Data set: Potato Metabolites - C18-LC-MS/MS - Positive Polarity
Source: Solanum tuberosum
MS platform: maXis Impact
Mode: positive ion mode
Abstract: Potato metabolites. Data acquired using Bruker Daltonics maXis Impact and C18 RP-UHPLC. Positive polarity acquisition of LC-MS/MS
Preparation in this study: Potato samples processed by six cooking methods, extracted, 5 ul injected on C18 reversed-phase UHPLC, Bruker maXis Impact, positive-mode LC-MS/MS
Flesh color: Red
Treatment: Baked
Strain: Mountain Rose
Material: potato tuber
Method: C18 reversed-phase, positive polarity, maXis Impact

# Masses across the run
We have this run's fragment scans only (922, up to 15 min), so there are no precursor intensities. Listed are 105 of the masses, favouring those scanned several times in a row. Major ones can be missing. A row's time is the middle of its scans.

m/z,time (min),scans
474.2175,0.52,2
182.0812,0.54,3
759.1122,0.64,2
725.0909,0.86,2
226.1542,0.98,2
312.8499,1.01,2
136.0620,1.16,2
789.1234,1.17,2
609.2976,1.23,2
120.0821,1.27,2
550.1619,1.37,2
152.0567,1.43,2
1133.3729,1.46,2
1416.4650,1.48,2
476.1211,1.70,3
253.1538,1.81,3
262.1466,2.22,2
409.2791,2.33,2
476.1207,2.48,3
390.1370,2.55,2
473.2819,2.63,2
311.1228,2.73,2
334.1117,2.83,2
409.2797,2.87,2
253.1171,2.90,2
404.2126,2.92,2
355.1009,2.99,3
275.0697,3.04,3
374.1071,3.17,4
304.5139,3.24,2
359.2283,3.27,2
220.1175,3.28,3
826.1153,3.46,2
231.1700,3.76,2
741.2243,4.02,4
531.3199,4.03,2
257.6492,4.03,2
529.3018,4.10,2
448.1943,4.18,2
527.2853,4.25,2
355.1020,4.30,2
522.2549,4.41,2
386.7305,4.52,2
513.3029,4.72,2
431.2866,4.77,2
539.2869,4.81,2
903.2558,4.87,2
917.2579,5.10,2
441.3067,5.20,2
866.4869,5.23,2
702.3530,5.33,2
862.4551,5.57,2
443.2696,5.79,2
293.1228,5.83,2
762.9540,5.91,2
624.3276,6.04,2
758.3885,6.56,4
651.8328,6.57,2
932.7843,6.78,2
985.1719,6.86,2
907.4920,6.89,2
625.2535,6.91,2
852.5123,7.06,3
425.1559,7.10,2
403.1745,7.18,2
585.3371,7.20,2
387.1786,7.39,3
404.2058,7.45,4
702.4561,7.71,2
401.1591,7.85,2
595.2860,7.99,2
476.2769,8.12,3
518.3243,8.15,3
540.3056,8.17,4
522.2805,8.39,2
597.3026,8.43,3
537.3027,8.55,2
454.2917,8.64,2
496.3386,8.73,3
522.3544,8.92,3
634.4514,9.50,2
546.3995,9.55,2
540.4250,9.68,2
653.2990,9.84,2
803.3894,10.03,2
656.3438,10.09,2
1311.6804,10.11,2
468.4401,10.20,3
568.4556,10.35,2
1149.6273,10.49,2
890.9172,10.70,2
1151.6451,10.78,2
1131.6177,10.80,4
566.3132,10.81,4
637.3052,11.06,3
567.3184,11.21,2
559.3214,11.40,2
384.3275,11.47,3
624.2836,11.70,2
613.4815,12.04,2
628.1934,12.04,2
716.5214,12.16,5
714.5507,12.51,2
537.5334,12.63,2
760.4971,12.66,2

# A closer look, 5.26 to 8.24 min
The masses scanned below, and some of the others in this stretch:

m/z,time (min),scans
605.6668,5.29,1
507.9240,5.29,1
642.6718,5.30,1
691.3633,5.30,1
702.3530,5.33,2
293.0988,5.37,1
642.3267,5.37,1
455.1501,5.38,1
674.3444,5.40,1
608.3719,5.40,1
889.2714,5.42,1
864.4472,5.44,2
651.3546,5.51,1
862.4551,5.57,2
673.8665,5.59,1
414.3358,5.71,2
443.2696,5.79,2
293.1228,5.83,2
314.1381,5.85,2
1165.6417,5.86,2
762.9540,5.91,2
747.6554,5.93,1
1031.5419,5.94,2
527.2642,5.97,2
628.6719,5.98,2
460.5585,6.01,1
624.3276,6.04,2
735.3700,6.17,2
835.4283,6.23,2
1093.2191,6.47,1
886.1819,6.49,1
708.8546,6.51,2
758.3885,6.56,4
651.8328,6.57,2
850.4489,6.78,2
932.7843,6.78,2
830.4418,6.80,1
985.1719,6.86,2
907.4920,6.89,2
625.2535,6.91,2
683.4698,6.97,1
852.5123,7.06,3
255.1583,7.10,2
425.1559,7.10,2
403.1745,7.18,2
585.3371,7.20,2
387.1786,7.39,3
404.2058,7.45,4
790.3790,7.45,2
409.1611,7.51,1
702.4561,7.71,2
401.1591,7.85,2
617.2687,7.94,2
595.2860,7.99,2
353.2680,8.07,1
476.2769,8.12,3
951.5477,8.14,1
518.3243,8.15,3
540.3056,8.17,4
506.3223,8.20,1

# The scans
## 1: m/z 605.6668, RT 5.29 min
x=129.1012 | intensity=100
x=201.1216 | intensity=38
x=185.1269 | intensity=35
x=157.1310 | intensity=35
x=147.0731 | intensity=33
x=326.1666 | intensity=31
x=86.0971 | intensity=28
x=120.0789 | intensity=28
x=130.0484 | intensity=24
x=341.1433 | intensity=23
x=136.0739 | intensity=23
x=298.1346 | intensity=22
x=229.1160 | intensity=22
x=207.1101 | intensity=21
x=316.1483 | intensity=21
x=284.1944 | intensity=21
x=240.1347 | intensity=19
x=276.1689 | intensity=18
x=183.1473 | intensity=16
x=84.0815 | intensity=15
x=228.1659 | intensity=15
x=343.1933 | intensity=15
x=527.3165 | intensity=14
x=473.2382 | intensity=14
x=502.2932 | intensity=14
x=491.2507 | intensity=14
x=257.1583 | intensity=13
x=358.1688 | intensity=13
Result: Low-mass fragments fit 86.0971 C5H12N+, 84.0815 C5H10N+.

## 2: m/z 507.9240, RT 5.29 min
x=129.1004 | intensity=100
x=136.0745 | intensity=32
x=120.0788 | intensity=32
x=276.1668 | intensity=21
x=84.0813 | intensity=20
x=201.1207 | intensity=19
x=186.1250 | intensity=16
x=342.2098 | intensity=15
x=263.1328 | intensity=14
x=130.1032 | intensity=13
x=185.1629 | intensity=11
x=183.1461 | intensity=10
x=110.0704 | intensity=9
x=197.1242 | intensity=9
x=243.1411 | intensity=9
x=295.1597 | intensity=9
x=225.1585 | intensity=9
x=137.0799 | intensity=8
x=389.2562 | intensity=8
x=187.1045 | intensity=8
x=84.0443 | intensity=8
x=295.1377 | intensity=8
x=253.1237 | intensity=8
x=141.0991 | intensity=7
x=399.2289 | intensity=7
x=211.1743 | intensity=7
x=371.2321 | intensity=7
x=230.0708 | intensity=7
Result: Low-mass fragments fit 84.0813 C5H10N+, 84.0443 C4H6NO+.

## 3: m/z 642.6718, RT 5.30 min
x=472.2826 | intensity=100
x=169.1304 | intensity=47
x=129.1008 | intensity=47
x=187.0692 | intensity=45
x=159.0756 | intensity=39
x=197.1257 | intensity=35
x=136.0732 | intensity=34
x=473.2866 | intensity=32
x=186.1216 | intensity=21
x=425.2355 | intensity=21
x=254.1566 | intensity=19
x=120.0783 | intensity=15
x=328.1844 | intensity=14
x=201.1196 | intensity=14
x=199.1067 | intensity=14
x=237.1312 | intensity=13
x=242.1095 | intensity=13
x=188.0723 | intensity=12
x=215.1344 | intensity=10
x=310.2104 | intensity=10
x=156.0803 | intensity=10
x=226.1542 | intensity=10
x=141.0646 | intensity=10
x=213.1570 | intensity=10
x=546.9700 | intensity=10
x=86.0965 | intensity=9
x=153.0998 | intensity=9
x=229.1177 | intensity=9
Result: Low-mass fragments fit 156.0803 C11H10N+, 86.0965 C5H12N+.

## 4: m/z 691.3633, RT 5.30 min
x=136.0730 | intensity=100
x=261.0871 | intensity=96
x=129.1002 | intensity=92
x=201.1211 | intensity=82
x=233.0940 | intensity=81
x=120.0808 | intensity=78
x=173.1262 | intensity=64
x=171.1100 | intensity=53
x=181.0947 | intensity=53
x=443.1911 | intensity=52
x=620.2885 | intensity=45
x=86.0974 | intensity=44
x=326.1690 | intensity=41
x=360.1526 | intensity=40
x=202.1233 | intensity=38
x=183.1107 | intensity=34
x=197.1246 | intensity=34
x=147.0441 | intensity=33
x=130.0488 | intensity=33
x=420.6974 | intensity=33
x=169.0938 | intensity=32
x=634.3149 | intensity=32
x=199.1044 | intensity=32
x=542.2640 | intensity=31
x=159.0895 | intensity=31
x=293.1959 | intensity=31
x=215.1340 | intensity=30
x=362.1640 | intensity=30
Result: Low-mass fragments fit 86.0974 C5H12N+.

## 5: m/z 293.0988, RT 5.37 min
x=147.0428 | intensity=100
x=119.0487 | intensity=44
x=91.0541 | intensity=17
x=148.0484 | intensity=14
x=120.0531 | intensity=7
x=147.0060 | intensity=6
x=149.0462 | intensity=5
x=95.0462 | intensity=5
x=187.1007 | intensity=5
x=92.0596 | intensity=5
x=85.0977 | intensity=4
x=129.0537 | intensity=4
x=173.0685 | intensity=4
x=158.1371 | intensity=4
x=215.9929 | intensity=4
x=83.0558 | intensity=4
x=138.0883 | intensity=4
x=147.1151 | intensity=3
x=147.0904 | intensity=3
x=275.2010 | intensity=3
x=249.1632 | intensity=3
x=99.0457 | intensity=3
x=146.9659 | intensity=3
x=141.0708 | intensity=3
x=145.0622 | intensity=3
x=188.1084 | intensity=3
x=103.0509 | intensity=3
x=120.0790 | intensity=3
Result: Best ion formula, uncertain: C11H13N6O4+. Possibly formed in the source.
Assigned peaks:
- m/z 91.0541 C7H7+
- m/z 129.0537 C6H9O3+
- m/z 147.0428 C7H5N3O+•
- m/z 149.0462 C6H5N4O+

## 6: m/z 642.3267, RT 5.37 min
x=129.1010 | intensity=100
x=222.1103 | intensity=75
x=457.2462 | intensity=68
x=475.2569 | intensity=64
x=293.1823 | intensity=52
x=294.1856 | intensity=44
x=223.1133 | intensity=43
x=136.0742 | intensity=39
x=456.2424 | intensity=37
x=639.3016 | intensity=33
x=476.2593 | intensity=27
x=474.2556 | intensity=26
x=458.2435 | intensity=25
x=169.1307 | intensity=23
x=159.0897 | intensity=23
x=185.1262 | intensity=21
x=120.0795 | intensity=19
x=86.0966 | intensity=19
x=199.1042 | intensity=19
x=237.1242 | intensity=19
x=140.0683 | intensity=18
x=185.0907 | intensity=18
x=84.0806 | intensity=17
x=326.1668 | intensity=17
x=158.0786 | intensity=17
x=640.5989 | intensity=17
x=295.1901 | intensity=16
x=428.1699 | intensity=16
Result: Low-mass fragments fit 86.0966 C5H12N+, 84.0806 C5H10N+.

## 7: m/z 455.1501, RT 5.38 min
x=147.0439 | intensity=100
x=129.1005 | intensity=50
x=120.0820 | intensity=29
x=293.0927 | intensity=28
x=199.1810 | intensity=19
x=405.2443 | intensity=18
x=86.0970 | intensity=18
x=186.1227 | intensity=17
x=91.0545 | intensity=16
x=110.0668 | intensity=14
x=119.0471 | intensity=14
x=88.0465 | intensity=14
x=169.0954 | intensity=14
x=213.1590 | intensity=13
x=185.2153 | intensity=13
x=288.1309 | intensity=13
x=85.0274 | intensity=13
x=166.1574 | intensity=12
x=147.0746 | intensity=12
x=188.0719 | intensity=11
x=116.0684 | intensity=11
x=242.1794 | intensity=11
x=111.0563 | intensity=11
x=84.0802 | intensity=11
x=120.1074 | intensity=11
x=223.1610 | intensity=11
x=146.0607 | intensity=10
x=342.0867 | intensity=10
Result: Low-mass fragments fit 111.0563 C5H7N2O+, 91.0545 C7H7+, 86.0970 C5H12N+, 84.0802 C5H10N+.

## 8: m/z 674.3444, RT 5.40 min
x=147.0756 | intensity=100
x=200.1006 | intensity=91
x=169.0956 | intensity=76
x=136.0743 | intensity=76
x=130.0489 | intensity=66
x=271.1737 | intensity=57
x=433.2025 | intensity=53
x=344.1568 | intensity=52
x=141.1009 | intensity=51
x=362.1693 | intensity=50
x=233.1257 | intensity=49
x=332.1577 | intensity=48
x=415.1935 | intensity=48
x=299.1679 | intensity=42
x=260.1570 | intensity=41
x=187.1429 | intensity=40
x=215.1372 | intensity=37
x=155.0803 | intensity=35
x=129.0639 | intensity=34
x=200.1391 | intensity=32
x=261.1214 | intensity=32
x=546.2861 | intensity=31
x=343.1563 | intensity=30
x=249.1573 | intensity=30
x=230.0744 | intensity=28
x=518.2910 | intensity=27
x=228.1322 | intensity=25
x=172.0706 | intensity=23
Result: Low-mass fragments fit 172.0706 C6H10N3O3+, 147.0756 C5H11N2O3+.

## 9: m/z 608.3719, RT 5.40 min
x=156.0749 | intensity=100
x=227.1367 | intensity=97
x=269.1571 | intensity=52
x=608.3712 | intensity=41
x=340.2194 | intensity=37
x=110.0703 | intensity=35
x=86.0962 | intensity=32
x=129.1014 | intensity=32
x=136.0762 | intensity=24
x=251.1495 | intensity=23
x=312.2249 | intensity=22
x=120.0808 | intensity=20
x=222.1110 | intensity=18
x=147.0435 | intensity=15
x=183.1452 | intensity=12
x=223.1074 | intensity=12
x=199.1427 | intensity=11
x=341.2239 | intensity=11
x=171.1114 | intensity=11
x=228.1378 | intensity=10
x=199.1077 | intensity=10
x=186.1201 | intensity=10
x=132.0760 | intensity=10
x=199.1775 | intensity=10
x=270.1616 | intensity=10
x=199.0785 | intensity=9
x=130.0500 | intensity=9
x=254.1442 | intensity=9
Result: C29H50N7O7+; most likely C29H49N7O7 as [M+H]+. No structure assigned.
Assigned peaks:
- m/z 86.0962 C5H12N+
- m/z 110.0703 C5H8N3+
- m/z 130.0500 C5H8NO3+
- m/z 132.0760 C4H10N3O2+
- m/z 136.0762 C8H10NO+
- m/z 147.0435 C9H7O2+
- m/z 199.1077 C9H15N2O3+
- m/z 223.1074 C11H15N2O3+
- m/z 227.1367 C6H19N4O5+
- m/z 254.1442 C7H20N5O5+
- m/z 269.1571 C7H21N6O5+
- m/z 312.2249 C11H30N5O5+
- m/z 340.2194 C12H30N5O6+
- m/z 608.3712 C29H50N7O7+ precursor

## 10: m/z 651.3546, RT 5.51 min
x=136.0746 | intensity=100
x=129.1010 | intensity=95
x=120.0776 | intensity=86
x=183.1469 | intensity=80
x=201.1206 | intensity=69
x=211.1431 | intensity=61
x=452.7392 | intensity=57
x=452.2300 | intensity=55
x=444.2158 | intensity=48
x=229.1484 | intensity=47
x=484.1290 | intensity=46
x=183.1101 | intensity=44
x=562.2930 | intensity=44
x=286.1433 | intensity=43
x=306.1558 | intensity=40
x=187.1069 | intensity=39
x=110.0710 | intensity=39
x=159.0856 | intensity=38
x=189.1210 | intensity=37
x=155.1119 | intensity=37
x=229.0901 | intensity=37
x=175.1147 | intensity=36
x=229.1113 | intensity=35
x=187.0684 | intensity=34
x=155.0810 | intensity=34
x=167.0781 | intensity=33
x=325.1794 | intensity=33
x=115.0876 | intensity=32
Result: Formula C37H43FN8O2 ([M+H]+), rings plus double bonds: 20. No structure assigned.
Assigned peaks:
- m/z 110.0710 C5H8N3+
- m/z 115.0876 C5H11N2O+
- m/z 155.0810 C7H11N2O2+
- m/z 229.1113 C9H14FN4O2+
- m/z 306.1558 C12H18N8O2+•
- m/z 562.2930 C33H36N7O2+

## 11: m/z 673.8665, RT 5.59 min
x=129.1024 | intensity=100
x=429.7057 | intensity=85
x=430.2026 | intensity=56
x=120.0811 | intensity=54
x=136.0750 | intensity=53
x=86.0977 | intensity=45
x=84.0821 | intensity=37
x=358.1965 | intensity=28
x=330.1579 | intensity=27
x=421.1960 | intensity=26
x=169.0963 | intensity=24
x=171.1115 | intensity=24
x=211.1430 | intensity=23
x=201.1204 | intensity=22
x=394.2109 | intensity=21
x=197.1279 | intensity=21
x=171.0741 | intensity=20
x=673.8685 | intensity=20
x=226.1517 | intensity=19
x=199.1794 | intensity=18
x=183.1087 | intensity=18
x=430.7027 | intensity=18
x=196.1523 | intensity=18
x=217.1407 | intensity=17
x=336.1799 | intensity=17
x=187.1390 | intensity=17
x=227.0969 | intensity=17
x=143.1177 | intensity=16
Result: Unassigned.

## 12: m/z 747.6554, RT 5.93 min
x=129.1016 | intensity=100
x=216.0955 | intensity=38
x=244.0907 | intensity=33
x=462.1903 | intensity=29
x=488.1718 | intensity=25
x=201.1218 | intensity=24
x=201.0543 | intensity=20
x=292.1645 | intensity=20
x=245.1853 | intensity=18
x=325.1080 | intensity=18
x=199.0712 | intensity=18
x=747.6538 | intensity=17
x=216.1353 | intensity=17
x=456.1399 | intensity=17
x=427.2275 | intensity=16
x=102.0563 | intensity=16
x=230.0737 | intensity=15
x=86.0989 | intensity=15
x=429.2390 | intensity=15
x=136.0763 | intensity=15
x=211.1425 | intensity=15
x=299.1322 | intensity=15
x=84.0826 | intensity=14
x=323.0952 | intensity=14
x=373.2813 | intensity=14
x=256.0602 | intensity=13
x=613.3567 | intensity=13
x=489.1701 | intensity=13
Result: Low-mass fragments fit 136.0763 C8H10NO+.

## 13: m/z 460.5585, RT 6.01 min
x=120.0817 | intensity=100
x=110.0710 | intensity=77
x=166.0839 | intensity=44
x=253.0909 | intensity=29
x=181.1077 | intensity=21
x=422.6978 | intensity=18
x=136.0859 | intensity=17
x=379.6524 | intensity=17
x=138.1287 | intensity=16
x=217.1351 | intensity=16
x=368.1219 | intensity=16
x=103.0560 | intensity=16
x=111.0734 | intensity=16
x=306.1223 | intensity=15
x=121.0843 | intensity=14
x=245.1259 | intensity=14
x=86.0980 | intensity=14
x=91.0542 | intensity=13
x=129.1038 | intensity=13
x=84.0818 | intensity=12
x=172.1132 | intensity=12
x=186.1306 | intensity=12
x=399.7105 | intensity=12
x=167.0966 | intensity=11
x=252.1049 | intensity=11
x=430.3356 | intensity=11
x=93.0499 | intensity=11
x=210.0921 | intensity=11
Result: Low-mass fragments fit 172.1132 C12H14N+, 138.1287 C9H16N+, 91.0542 C7H7+, 84.0818 C5H10N+.

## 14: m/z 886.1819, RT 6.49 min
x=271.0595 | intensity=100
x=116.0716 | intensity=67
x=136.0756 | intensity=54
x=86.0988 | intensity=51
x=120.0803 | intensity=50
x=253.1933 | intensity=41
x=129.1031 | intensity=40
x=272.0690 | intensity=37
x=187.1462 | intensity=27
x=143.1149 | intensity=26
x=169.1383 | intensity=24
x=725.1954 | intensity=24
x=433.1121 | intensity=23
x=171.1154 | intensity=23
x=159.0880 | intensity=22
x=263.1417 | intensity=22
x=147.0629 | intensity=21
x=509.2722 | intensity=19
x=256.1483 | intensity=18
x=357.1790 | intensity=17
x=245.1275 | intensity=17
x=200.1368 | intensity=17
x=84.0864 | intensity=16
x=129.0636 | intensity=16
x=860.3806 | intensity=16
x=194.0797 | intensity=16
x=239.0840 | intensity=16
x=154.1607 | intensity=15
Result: Low-mass fragments fit 116.0716 C5H10NO2+.

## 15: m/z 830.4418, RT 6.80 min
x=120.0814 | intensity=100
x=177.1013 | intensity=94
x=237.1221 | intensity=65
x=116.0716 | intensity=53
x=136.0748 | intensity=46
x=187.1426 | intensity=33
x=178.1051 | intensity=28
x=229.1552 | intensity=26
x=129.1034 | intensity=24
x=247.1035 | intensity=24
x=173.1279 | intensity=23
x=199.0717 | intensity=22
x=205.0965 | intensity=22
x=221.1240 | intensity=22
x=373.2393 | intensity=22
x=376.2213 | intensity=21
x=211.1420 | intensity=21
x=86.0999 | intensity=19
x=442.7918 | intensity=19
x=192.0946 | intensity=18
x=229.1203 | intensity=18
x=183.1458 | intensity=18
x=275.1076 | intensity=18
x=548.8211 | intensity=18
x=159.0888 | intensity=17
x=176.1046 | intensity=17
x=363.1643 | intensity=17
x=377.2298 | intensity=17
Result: Low-mass fragments fit 116.0716 C5H10NO2+.

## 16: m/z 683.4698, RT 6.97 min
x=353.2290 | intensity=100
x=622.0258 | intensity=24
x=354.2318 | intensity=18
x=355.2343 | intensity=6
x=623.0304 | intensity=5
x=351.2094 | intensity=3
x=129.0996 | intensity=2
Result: Best ion formula, uncertain: C36H68NaO10+.

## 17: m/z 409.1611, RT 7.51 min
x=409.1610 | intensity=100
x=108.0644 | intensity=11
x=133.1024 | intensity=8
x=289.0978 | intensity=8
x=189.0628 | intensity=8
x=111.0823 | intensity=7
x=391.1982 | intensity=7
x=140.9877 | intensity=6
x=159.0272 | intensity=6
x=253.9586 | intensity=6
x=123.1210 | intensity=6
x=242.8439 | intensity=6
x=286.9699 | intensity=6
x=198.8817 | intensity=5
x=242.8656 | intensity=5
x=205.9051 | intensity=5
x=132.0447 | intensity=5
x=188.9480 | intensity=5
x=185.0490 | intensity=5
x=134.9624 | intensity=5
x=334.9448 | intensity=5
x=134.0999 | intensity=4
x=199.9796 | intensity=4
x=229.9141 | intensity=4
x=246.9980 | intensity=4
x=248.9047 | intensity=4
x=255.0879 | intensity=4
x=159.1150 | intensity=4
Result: Best ion formula, uncertain: C22H26NaO6+. Another ion of the same compound would help confirm this.

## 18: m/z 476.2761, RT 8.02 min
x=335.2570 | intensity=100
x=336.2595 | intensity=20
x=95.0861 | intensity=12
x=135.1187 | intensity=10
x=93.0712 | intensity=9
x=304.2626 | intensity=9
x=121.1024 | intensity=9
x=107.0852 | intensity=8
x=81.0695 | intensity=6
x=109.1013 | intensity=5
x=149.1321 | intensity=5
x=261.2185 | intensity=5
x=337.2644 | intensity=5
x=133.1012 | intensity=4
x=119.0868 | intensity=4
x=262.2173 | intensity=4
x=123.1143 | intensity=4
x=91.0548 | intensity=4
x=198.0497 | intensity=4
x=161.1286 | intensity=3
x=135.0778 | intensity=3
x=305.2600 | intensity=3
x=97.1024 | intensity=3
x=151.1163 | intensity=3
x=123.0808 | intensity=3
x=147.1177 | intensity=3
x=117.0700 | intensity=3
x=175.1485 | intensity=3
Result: [M+H]+ of LPE 18:3, C23H42NO7P (rule-based lipid annotation).
Assigned peaks:
- m/z 81.0695 C6H9+
- m/z 95.0861 C7H11+
- m/z 107.0852 C8H11+
- m/z 109.1013 C8H13+
- m/z 121.1024 C9H13+
- m/z 133.1012 C10H13+
- m/z 149.1321 C11H17+
- m/z 304.2626 C20H34NO+
- m/z 335.2570 C21H35O3+

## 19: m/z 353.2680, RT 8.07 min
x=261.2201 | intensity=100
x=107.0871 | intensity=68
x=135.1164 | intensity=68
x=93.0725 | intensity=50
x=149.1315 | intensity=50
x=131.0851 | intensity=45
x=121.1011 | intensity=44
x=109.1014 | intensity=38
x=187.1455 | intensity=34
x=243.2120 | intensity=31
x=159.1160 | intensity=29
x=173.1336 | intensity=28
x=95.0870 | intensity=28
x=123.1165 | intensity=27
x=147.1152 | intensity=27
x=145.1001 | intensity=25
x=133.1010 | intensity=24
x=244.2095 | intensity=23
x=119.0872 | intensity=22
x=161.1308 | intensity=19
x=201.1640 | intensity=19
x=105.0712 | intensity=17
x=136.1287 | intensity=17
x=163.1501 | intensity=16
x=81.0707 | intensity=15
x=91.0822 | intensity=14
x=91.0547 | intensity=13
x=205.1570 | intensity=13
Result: Likely the lipid MG 18:3 (C21H36O4, [M+H]+).
Assigned peaks:
- m/z 81.0707 C6H9+
- m/z 91.0547 C7H7+
- m/z 109.1014 C8H13+
- m/z 121.1011 C9H13+
- m/z 123.1165 C9H15+
- m/z 131.0851 C10H11+
- m/z 133.1010 C10H13+
- m/z 135.1164 C10H15+
- m/z 145.1001 C11H13+
- m/z 149.1315 C11H17+
- m/z 159.1160 C12H15+
- m/z 173.1336 C13H17+
- m/z 243.2120 C18H27+
- m/z 261.2201 C18H29O+

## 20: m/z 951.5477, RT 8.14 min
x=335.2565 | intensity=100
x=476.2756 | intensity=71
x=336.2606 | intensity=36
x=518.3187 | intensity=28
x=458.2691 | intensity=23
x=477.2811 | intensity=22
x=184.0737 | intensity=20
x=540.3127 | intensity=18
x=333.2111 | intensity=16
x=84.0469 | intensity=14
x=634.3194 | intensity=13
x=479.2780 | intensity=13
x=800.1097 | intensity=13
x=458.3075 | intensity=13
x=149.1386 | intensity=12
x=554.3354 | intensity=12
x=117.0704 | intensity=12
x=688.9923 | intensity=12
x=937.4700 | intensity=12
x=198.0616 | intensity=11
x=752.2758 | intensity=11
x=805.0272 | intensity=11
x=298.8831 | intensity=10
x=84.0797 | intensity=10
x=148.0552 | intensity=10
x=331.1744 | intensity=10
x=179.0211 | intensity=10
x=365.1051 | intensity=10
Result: Comes out with scan 18, and together they fit one molecule, C23H42NO7P, as [M+H]+ there and [2M+H]+ here. A weak lead: LPE 18:3, C23H42NO7P, [2M+H]+. Another ion of the same compound would help confirm this.
Assigned peaks:
- m/z 84.0797 C5H10N+
- m/z 117.0704 C9H9+
- m/z 179.0211 C4H8N2O4P+
- m/z 184.0737 C5H15NO4P+
- m/z 198.0616 C5H12NO7+
- m/z 476.2756 C23H43NO7P+

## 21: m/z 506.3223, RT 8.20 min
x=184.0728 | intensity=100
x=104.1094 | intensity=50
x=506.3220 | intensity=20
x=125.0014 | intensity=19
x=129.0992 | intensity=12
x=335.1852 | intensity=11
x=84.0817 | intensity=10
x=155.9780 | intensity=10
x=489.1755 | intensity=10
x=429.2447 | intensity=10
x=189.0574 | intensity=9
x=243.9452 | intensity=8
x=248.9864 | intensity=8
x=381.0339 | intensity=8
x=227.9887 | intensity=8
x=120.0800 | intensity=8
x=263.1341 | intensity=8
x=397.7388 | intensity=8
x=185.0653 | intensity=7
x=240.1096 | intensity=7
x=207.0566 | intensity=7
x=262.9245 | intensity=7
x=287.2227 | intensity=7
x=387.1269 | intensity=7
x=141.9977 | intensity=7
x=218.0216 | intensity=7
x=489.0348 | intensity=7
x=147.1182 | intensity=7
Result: A weak lead: LPC 17:2, C25H48NO7P, [M+H]+.
Assigned peaks:
- m/z 84.0817 C5H10N+
- m/z 184.0728 C5H15NO4P+
- m/z 218.0216 C7H9NO5P+
- m/z 287.2227 C16H31O4+
- m/z 506.3220 C25H49NO7P+ precursor

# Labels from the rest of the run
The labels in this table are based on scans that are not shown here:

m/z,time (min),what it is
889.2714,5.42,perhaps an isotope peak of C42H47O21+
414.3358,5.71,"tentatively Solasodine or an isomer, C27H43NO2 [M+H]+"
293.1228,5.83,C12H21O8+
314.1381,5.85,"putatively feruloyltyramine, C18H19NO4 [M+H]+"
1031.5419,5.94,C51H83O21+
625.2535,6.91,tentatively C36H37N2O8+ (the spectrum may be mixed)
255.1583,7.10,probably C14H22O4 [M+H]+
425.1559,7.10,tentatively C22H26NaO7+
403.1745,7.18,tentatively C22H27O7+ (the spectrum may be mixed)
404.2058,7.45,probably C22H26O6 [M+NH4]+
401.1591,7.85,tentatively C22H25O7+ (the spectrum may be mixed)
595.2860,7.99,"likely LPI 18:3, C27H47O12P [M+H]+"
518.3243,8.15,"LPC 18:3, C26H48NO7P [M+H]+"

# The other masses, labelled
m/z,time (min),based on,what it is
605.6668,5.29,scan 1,not assigned
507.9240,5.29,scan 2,not assigned
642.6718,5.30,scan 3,not assigned
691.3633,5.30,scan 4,not assigned
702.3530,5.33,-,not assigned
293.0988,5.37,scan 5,tentatively C11H13N6O4+
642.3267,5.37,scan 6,not assigned
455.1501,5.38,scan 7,not assigned
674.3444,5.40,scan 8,not assigned
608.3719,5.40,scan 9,probably C29H49N7O7 [M+H]+
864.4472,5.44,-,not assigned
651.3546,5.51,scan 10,probably C37H43FN8O2 [M+H]+
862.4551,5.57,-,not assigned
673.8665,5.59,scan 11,not assigned
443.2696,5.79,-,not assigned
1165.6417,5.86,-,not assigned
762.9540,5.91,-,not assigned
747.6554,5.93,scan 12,not assigned
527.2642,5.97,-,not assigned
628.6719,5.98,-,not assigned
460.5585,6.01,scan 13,not assigned
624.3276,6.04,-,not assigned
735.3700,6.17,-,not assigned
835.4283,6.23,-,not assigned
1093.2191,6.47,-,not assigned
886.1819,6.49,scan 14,not assigned
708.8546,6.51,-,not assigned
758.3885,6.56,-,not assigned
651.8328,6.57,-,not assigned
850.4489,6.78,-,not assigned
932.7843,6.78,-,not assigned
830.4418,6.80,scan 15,not assigned
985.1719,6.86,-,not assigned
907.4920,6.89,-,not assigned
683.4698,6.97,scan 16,tentatively C36H68NaO10+
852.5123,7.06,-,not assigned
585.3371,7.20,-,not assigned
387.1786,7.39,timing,probably [M+H]+ of the molecule that gives 404.2058 (C22H26O6)
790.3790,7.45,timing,probably [2M+NH4]+ of the molecule that gives 404.2058 (C22H26O6)
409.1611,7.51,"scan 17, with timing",probably [M+Na]+ of the molecule that gives 404.2058 (C22H26O6)
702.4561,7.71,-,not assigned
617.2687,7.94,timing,probably [M+Na]+ of the molecule that gives 595.2860 (likely LPI 18:3)
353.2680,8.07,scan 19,"likely MG 18:3, C21H36O4 [M+H]+"
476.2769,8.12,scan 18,"LPE 18:3, C23H42NO7P [M+H]+"
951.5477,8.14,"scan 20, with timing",probably [2M+H]+ of the molecule that gives 476.2769 (LPE 18:3)
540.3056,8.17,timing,probably [M+Na]+ of the molecule that gives 518.3243 (LPC 18:3)
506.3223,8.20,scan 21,"tentatively LPC 17:2, C25H48NO7P [M+H]+"

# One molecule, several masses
- At 7.45 min, 4 masses probably come from one molecule, C22H26O6: 404.2058 [M+NH4]+, 387.1786 [M+H]+, 409.1611 [M+Na]+ and 790.3790 [2M+NH4]+.
- At 7.99 min, 2 masses probably come from one molecule, likely LPI 18:3 (C27H47O12P): 595.2860 [M+H]+ and 617.2687 [M+Na]+.
- At 8.12 min, 2 masses probably come from one molecule, LPE 18:3 (C23H42NO7P): 476.2769 [M+H]+ and 951.5477 [2M+H]+.
- At 8.15 min, 2 masses probably come from one molecule, LPC 18:3 (C26H48NO7P): 518.3243 [M+H]+ and 540.3056 [M+Na]+.